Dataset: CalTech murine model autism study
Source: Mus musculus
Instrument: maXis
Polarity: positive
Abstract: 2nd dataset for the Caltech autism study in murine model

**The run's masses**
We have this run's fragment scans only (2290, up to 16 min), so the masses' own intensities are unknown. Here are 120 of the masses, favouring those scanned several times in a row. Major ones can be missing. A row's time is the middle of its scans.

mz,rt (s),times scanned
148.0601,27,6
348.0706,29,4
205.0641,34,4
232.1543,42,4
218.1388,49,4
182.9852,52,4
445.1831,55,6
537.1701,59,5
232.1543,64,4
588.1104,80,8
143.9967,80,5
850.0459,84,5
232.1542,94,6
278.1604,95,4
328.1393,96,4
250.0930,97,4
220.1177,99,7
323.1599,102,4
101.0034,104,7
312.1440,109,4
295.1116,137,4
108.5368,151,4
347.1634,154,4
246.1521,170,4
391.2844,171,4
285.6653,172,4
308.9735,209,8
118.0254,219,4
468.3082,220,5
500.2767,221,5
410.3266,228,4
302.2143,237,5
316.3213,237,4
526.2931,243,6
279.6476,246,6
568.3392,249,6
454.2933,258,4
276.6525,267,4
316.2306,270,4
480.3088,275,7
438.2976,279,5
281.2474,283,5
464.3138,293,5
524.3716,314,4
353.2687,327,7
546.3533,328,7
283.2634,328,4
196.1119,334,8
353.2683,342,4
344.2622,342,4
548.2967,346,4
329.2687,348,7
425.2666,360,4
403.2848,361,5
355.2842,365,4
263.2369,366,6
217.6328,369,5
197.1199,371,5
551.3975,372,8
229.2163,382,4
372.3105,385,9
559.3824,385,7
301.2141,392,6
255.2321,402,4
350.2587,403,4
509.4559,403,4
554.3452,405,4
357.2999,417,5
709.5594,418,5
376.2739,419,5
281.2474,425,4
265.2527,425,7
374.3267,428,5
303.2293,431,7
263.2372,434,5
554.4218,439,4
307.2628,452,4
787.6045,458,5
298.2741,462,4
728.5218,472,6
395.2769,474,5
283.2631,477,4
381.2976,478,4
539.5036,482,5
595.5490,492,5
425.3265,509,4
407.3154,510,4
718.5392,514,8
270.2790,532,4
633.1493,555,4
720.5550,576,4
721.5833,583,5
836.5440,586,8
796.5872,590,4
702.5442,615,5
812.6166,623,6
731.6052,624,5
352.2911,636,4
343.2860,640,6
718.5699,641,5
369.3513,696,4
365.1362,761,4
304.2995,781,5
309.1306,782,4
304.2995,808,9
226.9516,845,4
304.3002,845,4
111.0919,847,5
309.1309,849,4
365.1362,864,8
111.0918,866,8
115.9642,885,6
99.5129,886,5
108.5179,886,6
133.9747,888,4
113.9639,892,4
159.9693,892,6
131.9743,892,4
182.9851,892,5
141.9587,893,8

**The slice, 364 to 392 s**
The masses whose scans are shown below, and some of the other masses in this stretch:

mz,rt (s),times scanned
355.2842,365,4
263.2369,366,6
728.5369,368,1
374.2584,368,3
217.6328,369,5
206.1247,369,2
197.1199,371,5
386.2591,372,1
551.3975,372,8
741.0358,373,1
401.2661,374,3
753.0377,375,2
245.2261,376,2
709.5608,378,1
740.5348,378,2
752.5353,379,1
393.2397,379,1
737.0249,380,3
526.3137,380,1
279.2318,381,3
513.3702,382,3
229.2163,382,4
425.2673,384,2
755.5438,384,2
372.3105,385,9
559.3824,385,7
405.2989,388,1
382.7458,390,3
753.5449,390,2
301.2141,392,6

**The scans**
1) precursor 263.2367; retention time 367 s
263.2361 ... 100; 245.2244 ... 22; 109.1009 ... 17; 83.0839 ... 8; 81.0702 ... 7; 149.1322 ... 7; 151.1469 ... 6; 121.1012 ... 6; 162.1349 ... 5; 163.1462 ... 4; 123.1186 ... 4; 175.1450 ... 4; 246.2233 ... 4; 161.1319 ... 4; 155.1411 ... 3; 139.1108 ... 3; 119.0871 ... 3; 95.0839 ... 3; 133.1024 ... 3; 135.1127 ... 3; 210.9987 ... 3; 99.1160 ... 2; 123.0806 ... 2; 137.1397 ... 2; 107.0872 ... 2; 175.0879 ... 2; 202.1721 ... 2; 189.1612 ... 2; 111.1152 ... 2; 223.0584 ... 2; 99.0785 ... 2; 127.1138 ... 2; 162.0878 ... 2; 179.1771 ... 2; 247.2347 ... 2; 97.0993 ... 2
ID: The ion is C18H31O+. This scan alone may not settle the call.

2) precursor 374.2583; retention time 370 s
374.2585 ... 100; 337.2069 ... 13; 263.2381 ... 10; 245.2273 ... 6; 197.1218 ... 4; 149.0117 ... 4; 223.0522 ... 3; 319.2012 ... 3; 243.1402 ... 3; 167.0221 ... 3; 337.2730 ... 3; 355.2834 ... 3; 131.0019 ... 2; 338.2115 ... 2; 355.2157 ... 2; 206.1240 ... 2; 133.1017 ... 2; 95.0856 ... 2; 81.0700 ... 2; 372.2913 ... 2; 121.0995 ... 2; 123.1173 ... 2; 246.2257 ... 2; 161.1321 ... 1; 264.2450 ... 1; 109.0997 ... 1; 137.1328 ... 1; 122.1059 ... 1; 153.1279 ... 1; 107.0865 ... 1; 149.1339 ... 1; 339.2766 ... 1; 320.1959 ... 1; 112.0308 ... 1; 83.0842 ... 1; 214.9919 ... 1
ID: Fragments with one fitting formula: 161.1321 C12H17+, 153.1279 C10H17O+, 137.1328 C10H17+, 133.1017 C10H13+, 123.1173 C9H15+, 95.0856 C7H11+, 81.0700 C6H9+.

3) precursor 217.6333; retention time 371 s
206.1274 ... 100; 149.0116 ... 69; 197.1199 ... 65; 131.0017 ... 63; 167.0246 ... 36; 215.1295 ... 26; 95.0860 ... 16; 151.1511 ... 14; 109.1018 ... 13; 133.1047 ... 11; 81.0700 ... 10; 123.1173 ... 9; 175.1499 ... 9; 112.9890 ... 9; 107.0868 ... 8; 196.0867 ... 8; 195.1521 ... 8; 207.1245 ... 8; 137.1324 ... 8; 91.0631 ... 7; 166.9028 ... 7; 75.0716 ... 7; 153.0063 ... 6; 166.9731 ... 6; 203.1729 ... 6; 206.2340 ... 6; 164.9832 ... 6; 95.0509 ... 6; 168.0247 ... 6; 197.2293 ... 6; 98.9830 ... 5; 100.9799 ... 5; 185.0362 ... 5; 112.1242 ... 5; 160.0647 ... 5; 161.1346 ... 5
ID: Unknown.

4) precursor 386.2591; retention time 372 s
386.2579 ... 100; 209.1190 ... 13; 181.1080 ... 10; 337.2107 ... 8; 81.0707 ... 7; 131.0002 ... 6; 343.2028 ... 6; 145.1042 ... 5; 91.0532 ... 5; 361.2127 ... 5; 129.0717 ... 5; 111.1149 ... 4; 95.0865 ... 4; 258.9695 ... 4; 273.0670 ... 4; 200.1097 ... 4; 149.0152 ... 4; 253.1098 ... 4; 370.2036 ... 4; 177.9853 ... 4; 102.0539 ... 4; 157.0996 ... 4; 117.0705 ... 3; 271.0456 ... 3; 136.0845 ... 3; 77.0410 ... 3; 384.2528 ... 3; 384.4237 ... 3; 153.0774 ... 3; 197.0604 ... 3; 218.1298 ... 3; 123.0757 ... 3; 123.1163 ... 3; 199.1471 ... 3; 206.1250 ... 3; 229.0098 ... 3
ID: Fragments with one fitting formula: 153.0774 C6H9N4O+, 123.1163 C9H15+, 117.0705 C9H9+, 81.0707 C6H9+.

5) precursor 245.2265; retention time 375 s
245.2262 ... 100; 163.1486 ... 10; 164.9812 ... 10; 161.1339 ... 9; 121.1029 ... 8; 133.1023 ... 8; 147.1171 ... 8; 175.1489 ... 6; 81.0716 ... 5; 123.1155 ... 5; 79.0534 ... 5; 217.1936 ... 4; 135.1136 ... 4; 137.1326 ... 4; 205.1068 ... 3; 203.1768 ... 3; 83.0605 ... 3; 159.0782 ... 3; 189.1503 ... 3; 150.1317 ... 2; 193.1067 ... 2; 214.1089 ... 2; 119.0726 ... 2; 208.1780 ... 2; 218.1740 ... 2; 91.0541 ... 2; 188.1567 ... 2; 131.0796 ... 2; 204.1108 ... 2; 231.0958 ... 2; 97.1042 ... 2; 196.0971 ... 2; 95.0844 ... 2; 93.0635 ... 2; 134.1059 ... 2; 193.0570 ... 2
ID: The ion is C18H29+. May be an in-source fragment.

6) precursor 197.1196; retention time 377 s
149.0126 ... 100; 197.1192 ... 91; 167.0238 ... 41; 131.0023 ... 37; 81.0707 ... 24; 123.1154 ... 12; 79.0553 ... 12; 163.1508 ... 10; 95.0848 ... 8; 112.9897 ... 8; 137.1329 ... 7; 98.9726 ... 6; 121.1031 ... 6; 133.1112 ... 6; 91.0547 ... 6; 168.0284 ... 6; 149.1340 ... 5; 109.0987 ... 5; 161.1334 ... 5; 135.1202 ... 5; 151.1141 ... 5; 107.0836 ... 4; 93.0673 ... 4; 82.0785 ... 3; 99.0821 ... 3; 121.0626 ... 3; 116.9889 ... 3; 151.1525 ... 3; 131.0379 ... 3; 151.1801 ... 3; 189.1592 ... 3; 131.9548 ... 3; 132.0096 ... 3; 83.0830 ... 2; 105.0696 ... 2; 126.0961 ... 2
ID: Fragments with one fitting formula: 137.1329 C10H17+, 91.0547 C7H7+.

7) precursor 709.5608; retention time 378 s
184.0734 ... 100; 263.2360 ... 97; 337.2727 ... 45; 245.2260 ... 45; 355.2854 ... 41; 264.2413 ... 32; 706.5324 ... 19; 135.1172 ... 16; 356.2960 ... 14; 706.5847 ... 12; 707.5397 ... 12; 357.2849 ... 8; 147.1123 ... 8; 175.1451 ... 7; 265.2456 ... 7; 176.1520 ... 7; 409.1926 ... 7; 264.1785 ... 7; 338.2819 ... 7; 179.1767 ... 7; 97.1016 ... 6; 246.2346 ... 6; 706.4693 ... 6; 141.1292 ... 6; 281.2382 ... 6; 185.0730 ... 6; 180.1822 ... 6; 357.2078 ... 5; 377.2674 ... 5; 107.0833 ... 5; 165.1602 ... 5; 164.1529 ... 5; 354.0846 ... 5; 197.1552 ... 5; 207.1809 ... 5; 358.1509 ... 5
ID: Fragments with one fitting formula: 135.1172 C10H15+, 97.1016 C7H13+.

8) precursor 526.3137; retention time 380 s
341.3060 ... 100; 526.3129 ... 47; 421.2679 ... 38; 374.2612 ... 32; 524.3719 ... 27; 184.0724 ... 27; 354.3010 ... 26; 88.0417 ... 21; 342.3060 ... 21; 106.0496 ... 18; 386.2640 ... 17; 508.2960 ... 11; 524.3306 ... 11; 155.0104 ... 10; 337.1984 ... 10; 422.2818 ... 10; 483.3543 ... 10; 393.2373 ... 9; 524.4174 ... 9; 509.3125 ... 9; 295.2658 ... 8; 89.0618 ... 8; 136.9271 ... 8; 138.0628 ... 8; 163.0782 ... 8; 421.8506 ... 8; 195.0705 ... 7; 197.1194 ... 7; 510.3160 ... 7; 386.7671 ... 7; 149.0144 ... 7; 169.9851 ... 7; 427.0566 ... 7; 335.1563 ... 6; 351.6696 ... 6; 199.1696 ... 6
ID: Likely the lipid LPS 18:0 (C24H48NO9P, [M+H]+).
Assigned peaks: m/z 106.0496 C3H8NO3+; m/z 155.0104 C3H8O5P+; m/z 169.9851 C2H5NO6P+; m/z 199.1696 C12H23O2+; m/z 341.3060 C21H41O3+; m/z 354.3010 C21H40NO3+; m/z 526.3129 C24H49NO9P+ precursor

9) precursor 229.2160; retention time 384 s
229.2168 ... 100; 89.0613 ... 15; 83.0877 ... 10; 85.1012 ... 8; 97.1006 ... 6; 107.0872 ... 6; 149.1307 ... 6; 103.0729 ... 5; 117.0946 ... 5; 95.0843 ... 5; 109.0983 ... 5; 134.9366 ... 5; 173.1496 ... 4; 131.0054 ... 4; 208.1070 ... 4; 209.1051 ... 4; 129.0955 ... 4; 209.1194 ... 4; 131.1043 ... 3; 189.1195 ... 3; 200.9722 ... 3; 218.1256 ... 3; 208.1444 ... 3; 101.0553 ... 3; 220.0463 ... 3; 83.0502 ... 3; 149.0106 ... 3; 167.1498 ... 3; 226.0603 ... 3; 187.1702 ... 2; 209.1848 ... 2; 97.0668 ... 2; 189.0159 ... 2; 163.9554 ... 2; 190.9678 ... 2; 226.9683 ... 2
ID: The ion is C14H29O2+.

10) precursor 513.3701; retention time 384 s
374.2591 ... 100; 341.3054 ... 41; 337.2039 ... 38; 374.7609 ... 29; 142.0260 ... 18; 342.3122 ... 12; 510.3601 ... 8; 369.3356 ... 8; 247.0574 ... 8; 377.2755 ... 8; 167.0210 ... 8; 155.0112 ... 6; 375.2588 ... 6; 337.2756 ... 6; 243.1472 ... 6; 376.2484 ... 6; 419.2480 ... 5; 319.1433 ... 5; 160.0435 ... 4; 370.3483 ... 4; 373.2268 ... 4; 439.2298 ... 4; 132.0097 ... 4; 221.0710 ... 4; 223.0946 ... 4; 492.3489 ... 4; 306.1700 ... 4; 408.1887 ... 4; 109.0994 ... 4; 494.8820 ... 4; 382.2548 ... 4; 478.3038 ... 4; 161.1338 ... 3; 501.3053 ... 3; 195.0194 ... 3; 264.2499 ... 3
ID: Ion formula probably C29H54O5P+.

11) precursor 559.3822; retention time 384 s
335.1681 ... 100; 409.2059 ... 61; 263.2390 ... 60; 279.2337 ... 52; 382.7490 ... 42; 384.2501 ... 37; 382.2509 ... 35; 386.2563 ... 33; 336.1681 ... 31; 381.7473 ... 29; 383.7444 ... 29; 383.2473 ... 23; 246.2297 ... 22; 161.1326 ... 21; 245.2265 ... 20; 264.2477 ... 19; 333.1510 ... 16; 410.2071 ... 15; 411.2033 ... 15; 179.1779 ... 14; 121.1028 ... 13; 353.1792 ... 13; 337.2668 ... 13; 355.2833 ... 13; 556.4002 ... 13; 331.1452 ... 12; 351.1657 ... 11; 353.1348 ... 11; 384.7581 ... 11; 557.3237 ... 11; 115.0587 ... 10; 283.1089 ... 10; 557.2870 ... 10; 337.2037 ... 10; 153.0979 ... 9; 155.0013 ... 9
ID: Fragments with one fitting formula: 161.1326 C12H17+.

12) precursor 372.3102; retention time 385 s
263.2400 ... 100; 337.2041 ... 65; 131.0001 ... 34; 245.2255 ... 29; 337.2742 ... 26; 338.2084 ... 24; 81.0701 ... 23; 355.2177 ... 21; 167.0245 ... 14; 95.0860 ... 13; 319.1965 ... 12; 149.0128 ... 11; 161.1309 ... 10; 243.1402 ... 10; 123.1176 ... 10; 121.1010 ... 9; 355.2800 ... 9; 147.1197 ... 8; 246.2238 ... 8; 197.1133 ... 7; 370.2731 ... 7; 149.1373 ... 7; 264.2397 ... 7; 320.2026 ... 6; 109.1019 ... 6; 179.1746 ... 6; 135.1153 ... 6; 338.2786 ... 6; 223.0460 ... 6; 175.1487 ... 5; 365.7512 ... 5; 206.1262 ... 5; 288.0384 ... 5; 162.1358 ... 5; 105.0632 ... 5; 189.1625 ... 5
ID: Ion formula probably C21H42NO4+. Another ion of the same compound would help confirm this. Some main peaks are unassigned, so the spectrum may be mixed.

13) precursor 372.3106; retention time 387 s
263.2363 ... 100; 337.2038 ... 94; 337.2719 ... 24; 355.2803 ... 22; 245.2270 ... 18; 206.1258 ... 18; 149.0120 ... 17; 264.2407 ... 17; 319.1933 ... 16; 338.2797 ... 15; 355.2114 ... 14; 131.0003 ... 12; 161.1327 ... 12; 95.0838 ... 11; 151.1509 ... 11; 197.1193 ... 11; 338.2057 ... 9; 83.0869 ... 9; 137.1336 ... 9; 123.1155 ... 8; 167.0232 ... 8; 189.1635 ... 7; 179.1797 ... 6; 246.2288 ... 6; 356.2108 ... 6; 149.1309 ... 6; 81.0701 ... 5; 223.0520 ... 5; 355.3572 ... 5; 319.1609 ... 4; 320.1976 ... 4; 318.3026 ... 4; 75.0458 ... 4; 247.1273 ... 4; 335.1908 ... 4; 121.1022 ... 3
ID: The ion is C21H42NO4+. This scan alone may not settle the call.

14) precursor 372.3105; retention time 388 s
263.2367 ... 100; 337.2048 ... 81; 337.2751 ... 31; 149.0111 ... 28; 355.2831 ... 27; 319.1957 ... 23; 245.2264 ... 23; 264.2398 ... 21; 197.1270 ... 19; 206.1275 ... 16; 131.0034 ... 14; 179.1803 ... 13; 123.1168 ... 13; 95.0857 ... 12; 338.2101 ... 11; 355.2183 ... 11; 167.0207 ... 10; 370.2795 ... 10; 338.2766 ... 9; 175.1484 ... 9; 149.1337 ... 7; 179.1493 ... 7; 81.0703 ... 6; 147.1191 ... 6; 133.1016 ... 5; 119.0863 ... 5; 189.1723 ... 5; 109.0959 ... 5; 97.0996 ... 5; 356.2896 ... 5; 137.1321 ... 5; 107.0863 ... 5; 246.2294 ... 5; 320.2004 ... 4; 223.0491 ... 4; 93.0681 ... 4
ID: Ion C21H42NO4+, likely [M+NH4]+ of C21H38O4; structure open.

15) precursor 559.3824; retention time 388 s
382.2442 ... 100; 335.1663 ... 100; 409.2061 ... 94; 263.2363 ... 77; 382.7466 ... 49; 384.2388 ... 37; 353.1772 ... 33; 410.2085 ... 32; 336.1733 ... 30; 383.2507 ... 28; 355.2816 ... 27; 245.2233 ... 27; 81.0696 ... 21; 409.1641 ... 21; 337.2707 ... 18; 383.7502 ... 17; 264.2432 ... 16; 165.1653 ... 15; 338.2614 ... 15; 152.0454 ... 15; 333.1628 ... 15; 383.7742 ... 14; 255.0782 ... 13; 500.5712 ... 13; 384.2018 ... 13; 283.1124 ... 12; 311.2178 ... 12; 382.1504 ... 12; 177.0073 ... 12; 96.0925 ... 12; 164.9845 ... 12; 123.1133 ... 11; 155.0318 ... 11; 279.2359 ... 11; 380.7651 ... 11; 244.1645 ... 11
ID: Fragments with one fitting formula: 152.0454 C6H6N3O2+, 81.0696 C6H9+.

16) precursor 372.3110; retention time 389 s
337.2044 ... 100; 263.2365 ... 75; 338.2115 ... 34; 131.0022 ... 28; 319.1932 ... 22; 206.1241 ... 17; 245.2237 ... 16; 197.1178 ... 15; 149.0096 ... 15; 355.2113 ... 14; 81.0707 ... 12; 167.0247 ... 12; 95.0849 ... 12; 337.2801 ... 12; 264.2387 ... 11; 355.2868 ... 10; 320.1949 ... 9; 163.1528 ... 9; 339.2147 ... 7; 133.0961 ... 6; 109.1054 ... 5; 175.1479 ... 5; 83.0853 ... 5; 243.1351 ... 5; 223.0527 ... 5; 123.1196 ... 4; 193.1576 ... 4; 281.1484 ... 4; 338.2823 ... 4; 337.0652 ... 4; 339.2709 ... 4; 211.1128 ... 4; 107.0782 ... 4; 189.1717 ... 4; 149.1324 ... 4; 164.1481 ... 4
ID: The ion is C21H42NO4+. This scan alone may not settle the call. Some main peaks are unassigned, so the spectrum may be mixed.

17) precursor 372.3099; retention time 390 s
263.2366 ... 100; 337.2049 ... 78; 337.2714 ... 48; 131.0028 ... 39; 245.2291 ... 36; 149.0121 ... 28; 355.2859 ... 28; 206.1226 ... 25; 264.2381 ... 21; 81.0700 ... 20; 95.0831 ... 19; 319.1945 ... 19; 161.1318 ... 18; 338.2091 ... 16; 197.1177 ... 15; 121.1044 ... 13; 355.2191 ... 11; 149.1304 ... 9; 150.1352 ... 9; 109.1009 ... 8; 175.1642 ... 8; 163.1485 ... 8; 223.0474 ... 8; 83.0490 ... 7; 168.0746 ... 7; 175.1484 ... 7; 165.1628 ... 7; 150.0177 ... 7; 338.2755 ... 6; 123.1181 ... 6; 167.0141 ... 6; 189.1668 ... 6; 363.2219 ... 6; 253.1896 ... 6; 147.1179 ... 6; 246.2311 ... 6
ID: Ion formula probably C21H42NO4+. This scan alone may not settle the call. Some main peaks are unassigned, so the spectrum may be mixed.

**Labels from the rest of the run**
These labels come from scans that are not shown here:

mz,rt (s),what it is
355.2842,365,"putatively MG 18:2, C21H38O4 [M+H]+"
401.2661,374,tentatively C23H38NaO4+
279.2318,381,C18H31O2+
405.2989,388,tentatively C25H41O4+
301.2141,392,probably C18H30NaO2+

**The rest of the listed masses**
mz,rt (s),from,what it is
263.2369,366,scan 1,probably C18H31O+
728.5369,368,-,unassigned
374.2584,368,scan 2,unassigned
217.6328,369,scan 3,unassigned
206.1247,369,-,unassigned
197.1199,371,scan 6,unassigned
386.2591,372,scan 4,unassigned
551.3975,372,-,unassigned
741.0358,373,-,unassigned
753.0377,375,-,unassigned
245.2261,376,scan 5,probably C18H29+
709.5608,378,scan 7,unassigned
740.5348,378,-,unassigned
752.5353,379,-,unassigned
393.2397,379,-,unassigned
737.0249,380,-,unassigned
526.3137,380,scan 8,"likely LPS 18:0, C24H48NO9P [M+H]+"
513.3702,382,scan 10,tentatively C29H54O5P+
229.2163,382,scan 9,probably C14H29O2+
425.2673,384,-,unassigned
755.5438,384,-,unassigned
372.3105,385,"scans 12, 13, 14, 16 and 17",probably C21H38O4 [M+NH4]+
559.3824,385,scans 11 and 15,unassigned
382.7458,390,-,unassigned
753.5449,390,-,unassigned